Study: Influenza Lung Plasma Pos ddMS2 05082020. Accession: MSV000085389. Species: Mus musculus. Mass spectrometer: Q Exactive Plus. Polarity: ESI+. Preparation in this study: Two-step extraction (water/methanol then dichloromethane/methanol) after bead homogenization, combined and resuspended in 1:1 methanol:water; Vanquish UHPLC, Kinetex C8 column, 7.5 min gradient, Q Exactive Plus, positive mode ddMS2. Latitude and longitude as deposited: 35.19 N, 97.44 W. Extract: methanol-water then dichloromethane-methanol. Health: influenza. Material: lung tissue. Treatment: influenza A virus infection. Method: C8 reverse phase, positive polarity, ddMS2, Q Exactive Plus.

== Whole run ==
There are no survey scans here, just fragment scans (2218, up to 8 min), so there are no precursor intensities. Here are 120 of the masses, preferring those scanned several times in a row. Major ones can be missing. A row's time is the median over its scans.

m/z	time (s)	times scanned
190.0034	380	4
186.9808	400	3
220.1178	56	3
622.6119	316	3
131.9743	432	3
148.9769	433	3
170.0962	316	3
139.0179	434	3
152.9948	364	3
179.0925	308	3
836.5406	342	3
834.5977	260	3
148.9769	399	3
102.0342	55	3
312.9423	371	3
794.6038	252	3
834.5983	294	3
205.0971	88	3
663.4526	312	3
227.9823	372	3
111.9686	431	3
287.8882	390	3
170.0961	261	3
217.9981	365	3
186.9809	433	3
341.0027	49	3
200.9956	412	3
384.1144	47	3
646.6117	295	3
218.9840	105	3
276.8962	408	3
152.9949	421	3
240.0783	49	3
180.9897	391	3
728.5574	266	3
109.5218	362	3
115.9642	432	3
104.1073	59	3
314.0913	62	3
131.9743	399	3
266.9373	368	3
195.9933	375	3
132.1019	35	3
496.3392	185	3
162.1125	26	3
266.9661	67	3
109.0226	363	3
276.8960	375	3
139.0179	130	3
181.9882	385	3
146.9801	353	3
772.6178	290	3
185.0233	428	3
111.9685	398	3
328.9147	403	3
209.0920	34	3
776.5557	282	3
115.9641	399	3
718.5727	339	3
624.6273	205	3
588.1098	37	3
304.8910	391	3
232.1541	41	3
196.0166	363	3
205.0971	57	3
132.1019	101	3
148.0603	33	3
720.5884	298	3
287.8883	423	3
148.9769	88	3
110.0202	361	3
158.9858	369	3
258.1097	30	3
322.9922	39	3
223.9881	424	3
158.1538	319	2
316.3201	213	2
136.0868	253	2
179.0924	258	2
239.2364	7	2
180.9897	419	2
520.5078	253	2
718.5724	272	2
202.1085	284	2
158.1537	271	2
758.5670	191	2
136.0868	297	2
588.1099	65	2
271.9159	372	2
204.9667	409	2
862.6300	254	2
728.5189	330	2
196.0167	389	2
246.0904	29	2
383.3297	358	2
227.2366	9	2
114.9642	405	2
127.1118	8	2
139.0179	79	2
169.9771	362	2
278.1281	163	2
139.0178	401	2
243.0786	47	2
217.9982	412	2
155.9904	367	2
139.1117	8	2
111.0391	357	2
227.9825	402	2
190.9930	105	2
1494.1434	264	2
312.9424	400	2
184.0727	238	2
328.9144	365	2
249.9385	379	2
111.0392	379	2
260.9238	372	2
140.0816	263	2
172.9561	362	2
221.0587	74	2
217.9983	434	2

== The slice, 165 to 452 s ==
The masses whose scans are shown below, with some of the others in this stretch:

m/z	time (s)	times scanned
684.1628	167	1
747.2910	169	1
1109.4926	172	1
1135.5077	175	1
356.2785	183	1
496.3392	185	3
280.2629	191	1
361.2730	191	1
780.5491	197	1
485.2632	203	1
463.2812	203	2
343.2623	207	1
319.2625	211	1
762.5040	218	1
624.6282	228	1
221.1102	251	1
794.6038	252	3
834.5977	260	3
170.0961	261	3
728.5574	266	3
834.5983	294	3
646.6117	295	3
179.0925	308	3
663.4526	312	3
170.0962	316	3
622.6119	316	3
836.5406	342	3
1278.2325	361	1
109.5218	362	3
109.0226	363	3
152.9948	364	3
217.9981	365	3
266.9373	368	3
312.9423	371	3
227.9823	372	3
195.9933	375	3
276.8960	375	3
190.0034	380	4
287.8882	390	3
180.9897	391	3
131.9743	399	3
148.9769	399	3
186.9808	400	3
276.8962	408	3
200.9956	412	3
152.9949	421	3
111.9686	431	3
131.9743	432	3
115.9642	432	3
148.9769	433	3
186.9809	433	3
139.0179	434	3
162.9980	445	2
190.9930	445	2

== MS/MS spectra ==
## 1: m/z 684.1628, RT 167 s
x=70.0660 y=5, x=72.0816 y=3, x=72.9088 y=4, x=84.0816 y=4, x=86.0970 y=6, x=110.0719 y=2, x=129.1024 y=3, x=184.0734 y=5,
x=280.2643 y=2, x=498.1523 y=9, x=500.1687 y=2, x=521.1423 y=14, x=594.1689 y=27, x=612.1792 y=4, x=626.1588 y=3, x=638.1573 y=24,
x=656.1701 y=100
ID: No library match. Formula: undetermined. Neutral losses: CO to 656.1701. Small ions: 86.0970 C5H12N+.

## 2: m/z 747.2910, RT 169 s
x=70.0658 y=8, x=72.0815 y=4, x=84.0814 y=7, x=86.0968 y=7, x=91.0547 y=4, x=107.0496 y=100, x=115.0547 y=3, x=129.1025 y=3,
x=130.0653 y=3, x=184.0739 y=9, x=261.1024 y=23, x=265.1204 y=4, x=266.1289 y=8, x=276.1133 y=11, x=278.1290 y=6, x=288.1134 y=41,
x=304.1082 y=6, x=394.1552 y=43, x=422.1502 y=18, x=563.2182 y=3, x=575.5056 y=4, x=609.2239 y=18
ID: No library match. Formula: undetermined. Small ions: 107.0496 C7H7O+, 86.0968 C5H12N+, 84.0814 C5H10N+, 70.0658 C4H8N+.

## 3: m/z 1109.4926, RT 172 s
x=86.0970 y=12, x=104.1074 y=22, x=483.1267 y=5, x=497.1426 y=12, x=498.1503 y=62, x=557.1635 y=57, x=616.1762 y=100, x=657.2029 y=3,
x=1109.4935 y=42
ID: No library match. Formula: undetermined. Small ions: 104.1074 C5H14NO+, 86.0970 C5H12N+.

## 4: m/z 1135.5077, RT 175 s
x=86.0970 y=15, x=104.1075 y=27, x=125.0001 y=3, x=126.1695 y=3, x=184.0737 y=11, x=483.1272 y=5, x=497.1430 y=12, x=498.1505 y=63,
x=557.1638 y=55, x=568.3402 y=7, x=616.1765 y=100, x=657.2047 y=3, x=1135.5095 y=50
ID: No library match. Formula: undetermined. Small ions: 104.1075 C5H14NO+, 86.0970 C5H12N+.

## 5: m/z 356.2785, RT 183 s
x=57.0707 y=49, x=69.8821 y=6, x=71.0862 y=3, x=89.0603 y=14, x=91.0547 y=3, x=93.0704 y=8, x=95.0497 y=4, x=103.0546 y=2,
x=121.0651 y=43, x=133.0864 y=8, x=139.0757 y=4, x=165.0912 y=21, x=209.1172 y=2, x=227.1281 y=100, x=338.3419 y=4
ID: [M+NH4]+ of C20H34O4, probably CC(C)(C)CC(C)(C)c1ccc(OCCOCCOCCO)cc1. Likely class: Benzene and substituted derivatives.
Possible structures for C20H34O4 [M+NH4]+ (probability):
  73% CC(C)(C)CC(C)(C)c1ccc(OCCOCCOCCO)cc1
  27% none of these
Peak formulas, by exact mass:
  57.0707: C4H9+ (*C(C)(C)C)
  93.0704: C7H9+
  95.0497: C6H7O+
  121.0651: C8H9O+
  139.0757: C8H11O2+
  165.0912: C10H13O2+
  227.1281: C12H19O4+ (*c1ccc(OCCOCCOCCO)cc1)

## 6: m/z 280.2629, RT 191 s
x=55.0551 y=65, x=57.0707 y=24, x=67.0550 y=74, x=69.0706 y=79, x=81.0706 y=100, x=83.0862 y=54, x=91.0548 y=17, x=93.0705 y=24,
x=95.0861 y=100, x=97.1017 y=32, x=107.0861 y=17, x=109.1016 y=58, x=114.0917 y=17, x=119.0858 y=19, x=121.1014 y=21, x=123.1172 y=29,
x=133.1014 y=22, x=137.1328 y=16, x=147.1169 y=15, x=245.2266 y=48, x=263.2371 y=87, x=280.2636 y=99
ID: Tentatively the lipid FA 18:2 amide (C18H33NO, [M+H]+).
Peak formulas, by exact mass:
  55.0551: C4H7+
  57.0707: C4H9+
  67.0550: C5H7+
  69.0706: C5H9+
  81.0706: C6H9+ loss of C12H25NO
  83.0862: C6H11+ loss of C12H23NO
  91.0548: C7H7+
  93.0705: C7H9+ loss of C11H25NO
  95.0861: C7H11+ loss of C11H23NO
  97.1017: C7H13+ loss of C11H21NO
  107.0861: C8H11+ loss of C10H23NO
  109.1016: C8H13+ loss of C10H21NO
  114.0917: C6H12NO+ loss of C12H22
  119.0858: C9H11+
  121.1014: C9H13+ loss of C9H21NO
  123.1172: C9H15+ loss of C9H19NO
  133.1014: C10H13+
  137.1328: C10H17+ loss of C8H17NO
  147.1169: C11H15+
  245.2266: C18H29+ loss of H2O + NH3
  263.2371: C18H31O+ loss of NH3
  280.2636: precursor

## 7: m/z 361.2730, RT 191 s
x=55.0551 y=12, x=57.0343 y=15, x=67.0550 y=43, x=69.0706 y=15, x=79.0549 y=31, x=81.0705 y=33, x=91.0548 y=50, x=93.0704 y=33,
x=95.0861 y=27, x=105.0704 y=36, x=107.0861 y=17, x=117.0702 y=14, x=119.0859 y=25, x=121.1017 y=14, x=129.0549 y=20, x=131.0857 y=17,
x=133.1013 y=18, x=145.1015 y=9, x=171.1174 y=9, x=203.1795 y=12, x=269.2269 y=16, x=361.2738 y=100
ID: Probably MG 20:4, C23H38O4, as [M+H-H2O]+.
Peak formulas, by exact mass:
  55.0551: C4H7+
  57.0343: C3H5O+
  67.0550: C5H7+
  69.0706: C5H9+
  79.0549: C6H7+
  81.0705: C6H9+
  91.0548: C7H7+
  93.0704: C7H9+
  95.0861: C7H11+
  105.0704: C8H9+
  107.0861: C8H11+
  117.0702: C9H9+
  119.0859: C9H11+
  121.1017: C9H13+
  129.0549: C6H9O3+
  131.0857: C10H11+
  133.1013: C10H13+
  145.1015: C11H13+
  171.1174: C13H15+ loss of C10H22O3
  203.1795: C15H23+ loss of C8H14O3
  269.2269: C20H29+ loss of C3H8O3
  361.2738: precursor

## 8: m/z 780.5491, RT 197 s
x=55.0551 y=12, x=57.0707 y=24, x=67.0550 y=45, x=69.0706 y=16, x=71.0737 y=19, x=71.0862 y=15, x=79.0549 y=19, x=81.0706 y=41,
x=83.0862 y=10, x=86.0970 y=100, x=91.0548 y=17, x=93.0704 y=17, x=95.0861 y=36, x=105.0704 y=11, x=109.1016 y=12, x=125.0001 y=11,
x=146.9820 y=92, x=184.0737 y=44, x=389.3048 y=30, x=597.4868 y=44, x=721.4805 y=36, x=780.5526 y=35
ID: Ion C42H80NNaO8P+, likely [M+Na]+ of C42H80NO8P; structure open. Likely class: Glycerophospholipids.
Peak formulas, by exact mass:
  55.0551: C4H7+
  57.0707: C4H9+
  67.0550: C5H7+
  69.0706: C5H9+
  71.0862: C5H11+
  79.0549: C6H7+
  81.0706: C6H9+
  83.0862: C6H11+
  86.0970: C5H12N+
  91.0548: C7H7+
  93.0704: C7H9+
  95.0861: C7H11+
  105.0704: C8H9+
  109.1016: C8H13+
  146.9820: C2H5NaO4P+
  389.3048: C23H42NaO3+
  721.4805: C39H71NaO8P+ loss of C3H9N
  780.5526: precursor

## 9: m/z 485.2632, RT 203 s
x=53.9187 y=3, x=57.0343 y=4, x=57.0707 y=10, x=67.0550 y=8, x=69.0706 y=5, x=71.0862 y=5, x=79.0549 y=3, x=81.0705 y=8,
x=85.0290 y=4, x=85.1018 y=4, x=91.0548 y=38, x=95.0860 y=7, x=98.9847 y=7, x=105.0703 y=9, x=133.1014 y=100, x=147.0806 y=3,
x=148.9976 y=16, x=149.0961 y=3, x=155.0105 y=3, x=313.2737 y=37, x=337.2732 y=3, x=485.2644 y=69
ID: Ion C23H43NaO7P+, likely [M+Na]+ of C23H43O7P; structure open.
Possible structures for C23H43O7P [M+Na]+ (probability):
  44% CCCCCC=CCC=CCCCCCCCC(=O)OCC(O)COP(=O)(O)OCC
  3% CCCCCC=CCC=CCCCCCCCC(=O)OC(CO)COP(=O)(O)OCC (in silico)
  53% none of these
Peak formulas, by exact mass:
  57.0343: C3H5O+
  57.0707: C4H9+
  67.0550: C5H7+
  69.0706: C5H9+
  71.0862: C5H11+
  81.0705: C6H9+
  85.0290: C4H5O2+
  91.0548: C7H7+
  95.0860: C7H11+
  105.0703: C8H9+
  133.1014: C10H13+
  148.9976: C2H7NaO4P+
  313.2737: C19H37O3+ loss of C4H6NaO4P
  485.2644: precursor

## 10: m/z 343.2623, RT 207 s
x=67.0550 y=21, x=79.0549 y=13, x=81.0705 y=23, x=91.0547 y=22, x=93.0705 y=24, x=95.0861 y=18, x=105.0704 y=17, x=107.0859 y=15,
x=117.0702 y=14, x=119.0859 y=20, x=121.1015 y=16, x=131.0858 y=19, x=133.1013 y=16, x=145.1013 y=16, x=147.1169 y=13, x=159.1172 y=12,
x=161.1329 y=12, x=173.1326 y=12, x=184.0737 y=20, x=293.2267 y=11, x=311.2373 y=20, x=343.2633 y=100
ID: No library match. Formula: undetermined. Neutral losses: CH4O to 311.2373. Small ions: 173.1326 C13H17+, 161.1329 C12H17+, 159.1172 C12H15+, 147.1169 C11H15+, 145.1013 C11H13+, 133.1013 C10H13+, 131.0858 C10H11+, 121.1015 C9H13+, 119.0859 C9H11+, 117.0702 C9H9+, 107.0859 C8H11+, 105.0704 C8H9+, 95.0861 C7H11+, 93.0705 C7H9+, 91.0547 C7H7+, 81.0705 C6H9+, 79.0549 C6H7+, 67.0550 C5H7+.

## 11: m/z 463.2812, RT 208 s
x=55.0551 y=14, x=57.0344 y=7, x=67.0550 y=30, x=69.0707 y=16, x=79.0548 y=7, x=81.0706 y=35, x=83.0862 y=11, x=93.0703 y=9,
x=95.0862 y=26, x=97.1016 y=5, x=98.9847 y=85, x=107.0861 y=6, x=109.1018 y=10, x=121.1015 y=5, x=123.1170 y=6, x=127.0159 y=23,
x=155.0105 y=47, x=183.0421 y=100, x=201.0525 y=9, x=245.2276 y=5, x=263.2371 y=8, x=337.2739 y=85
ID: Comes out with scan 9, and together they fit one molecule, C23H43O7P, as [M+Na]+ there and [M+H]+ here. [M+H]+ of C23H43O7P; a weak lead is CCCCCC=CCC=CCCCCCCCC(=O)OCC(O)COP(=O)(O)OCC or something close to it.
Peak formulas, by exact mass:
  55.0551: C4H7+
  57.0344: C3H5O+
  67.0550: C5H7+
  69.0707: C5H9+
  79.0548: C6H7+
  81.0706: C6H9+
  83.0862: C6H11+
  93.0703: C7H9+
  95.0862: C7H11+
  97.1016: C7H13+
  98.9847: H4O4P+
  107.0861: C8H11+
  109.1018: C8H13+
  121.1015: C9H13+
  123.1170: C9H15+
  127.0159: C2H8O4P+
  155.0105: C3H8O5P+
  183.0421: C5H12O5P+
  201.0525: C5H14O6P+
  245.2276: C18H29+
  263.2371: C18H31O+
  337.2739: C21H37O3+ loss of C2H7O4P

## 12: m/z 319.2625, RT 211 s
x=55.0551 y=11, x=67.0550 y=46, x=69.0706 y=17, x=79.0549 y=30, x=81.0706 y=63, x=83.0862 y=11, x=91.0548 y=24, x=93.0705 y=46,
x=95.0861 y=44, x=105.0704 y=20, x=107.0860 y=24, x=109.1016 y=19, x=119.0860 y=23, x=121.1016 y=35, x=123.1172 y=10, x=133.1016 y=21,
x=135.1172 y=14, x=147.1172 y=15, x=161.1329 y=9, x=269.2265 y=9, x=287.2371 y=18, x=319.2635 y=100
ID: Tentatively the lipid FA 20:3;O methyl ester (C21H36O3, [M+H-H2O]+).
Peak formulas, by exact mass:
  55.0551: C4H7+
  67.0550: C5H7+
  69.0706: C5H9+
  79.0549: C6H7+
  81.0706: C6H9+
  83.0862: C6H11+
  91.0548: C7H7+
  93.0705: C7H9+
  95.0861: C7H11+
  105.0704: C8H9+
  107.0860: C8H11+
  109.1016: C8H13+
  119.0860: C9H11+
  121.1016: C9H13+ loss of C12H22O2
  123.1172: C9H15+ loss of C12H20O2
  133.1016: C10H13+ loss of C11H22O2
  135.1172: C10H15+ loss of C11H20O2
  147.1172: C11H15+ loss of C10H20O2
  161.1329: C12H17+ loss of C9H18O2
  269.2265: C20H29+
  287.2371: C20H31O+ loss of CH4O
  319.2635: precursor

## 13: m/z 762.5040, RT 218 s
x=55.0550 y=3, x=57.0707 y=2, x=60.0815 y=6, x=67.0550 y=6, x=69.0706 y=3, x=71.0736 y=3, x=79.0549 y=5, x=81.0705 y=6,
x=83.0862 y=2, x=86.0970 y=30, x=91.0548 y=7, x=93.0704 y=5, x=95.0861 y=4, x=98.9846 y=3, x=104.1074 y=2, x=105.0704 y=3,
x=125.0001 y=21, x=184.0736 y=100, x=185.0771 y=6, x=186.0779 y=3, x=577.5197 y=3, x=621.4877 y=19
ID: Best ion formula, uncertain: C43H73NO8P+. Likely class: Glycerophospholipids. This scan alone may not settle the call.
Peak formulas, by exact mass:
  60.0815: C3H10N+
  67.0550: C5H7+
  79.0549: C6H7+
  81.0705: C6H9+
  86.0970: C5H12N+
  91.0548: C7H7+
  93.0704: C7H9+
  95.0861: C7H11+
  125.0001: C2H6O4P+
  184.0736: C5H15NO4P+

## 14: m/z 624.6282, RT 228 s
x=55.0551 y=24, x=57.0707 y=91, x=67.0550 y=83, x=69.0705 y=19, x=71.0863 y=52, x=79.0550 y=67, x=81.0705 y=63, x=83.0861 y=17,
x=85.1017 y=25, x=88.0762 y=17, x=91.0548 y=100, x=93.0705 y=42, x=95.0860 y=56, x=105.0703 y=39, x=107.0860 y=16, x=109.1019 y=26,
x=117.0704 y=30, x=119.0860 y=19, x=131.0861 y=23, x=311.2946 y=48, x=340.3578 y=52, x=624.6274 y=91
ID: Best ion formula, uncertain: C40H82NO3+.
Peak formulas, by exact mass:
  55.0551: C4H7+
  57.0707: C4H9+
  67.0550: C5H7+
  69.0705: C5H9+
  71.0863: C5H11+
  79.0550: C6H7+
  81.0705: C6H9+
  83.0861: C6H11+
  85.1017: C6H13+
  91.0548: C7H7+
  93.0705: C7H9+
  95.0860: C7H11+
  105.0703: C8H9+
  107.0860: C8H11+
  109.1019: C8H13+
  117.0704: C9H9+
  119.0860: C9H11+
  131.0861: C10H11+
  311.2946: C20H39O2+
  340.3578: C22H46NO+
  624.6274: precursor

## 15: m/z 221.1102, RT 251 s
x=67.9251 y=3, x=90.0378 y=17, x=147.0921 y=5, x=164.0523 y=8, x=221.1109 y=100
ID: [M+H]+ of C12H16N2S, probably Xylazine, Cc1cccc(C)c1NC1=NCCCS1.
Possible structures for C12H16N2S [M+H]+ (probability):
  88% Xylazine, Cc1cccc(C)c1NC1=NCCCS1
  3% N-(2,3-dimethylphenyl)-5,6-dihydro-4H-1,3-thiazin-2-amine, Cc1cccc(NC2=NCCCS2)c1C
  9% none of these
Peak formulas, by exact mass:
  90.0378: C3H8NS+ loss of C9H9N
  147.0921: C9H11N2+ loss of C3H6S
  221.1109: precursor

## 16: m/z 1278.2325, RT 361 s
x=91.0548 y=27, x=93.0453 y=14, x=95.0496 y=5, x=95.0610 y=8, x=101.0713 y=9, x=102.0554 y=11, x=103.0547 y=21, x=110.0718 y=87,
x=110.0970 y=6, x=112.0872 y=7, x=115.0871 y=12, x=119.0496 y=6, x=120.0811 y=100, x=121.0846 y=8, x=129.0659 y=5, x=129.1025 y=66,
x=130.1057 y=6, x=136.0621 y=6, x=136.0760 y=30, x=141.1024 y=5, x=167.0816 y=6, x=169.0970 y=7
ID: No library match. Formula: undetermined. Small ions: 129.0659 C5H9N2O2+, 120.0811 C8H10N+, 115.0871 C5H11N2O+, 112.0872 C5H10N3+, 110.0970 C7H12N+, 110.0718 C5H8N3+, 103.0547 C8H7+, 102.0554 C4H8NO2+, 101.0713 C4H9N2O+, 95.0610 C5H7N2+, 93.0453 C5H5N2+, 91.0548 C7H7+.

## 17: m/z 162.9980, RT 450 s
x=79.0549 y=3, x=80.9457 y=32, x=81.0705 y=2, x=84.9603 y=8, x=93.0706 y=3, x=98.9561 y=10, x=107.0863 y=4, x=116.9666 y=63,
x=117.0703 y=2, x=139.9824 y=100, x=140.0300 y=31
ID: Likely inorganic or metal-containing ion. This scan alone may not settle the call.

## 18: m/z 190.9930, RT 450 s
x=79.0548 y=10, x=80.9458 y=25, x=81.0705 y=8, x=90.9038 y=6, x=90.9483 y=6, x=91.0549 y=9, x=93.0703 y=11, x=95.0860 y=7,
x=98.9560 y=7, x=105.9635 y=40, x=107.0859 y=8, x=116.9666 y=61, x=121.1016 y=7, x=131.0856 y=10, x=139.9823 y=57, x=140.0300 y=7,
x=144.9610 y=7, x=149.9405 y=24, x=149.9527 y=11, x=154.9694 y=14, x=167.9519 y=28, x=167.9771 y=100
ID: Likely inorganic or metal-containing ion.

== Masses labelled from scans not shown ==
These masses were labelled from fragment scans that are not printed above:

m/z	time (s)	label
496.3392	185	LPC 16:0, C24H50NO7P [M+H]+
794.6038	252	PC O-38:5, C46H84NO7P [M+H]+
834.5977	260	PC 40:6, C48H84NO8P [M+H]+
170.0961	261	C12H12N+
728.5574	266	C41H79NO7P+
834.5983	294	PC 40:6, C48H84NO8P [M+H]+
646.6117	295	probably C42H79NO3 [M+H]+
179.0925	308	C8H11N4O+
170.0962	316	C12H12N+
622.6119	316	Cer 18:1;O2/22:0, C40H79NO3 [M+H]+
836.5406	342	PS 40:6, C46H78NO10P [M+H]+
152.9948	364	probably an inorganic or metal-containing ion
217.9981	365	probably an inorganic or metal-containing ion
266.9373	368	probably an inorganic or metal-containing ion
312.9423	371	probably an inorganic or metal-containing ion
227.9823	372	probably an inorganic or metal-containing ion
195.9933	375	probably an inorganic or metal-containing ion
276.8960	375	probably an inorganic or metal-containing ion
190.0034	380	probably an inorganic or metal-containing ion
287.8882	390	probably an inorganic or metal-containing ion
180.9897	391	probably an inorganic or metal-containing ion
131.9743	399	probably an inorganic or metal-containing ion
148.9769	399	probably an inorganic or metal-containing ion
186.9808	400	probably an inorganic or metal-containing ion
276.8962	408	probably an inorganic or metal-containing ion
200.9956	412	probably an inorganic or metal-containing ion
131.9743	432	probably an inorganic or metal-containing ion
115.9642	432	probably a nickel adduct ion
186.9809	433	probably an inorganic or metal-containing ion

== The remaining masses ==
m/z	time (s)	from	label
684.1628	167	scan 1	unassigned
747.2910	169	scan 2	unassigned
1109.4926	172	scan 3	unassigned
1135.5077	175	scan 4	unassigned
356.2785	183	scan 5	likely CC(C)(C)CC(C)(C)c1ccc(OCCOCCOCCO)cc1, C20H34O4 [M+NH4]+, usually a lab contaminant
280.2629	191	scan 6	tentatively FA 18:2 amide, C18H33NO [M+H]+
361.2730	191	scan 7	likely MG 20:4, C23H38O4 [M+H-H2O]+
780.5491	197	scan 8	probably C42H80NO8P [M+Na]+
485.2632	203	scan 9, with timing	probably [M+Na]+ of the molecule that gives 463.2812 (tentatively CCCCCC=CCC=CCCCCCCCC(=O)OCC(O)COP(=O)(O)OCC or an isomer)
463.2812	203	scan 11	tentatively CCCCCC=CCC=CCCCCCCCC(=O)OCC(O)COP(=O)(O)OCC or an isomer, C23H43O7P [M+H]+
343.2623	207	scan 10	unassigned
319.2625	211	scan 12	tentatively FA 20:3;O methyl ester, C21H36O3 [M+H-H2O]+
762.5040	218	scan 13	tentatively C43H73NO8P+
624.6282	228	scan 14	tentatively C40H82NO3+
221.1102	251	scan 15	likely Xylazine, C12H16N2S [M+H]+
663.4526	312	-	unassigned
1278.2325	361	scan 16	unassigned
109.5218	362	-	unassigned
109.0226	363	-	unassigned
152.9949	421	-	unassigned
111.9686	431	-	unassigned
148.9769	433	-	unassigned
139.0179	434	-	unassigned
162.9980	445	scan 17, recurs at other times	probably an inorganic or metal-containing ion (perhaps background, or a peak's tail)
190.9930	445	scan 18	probably an inorganic or metal-containing ion

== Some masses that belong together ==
- At 203 s, 2 masses probably come from one molecule, tentatively CCCCCC=CCC=CCCCCCCCC(=O)OCC(O)COP(=O)(O)OCC or an isomer (C23H43O7P): 463.2812 [M+H]+ and 485.2632 [M+Na]+.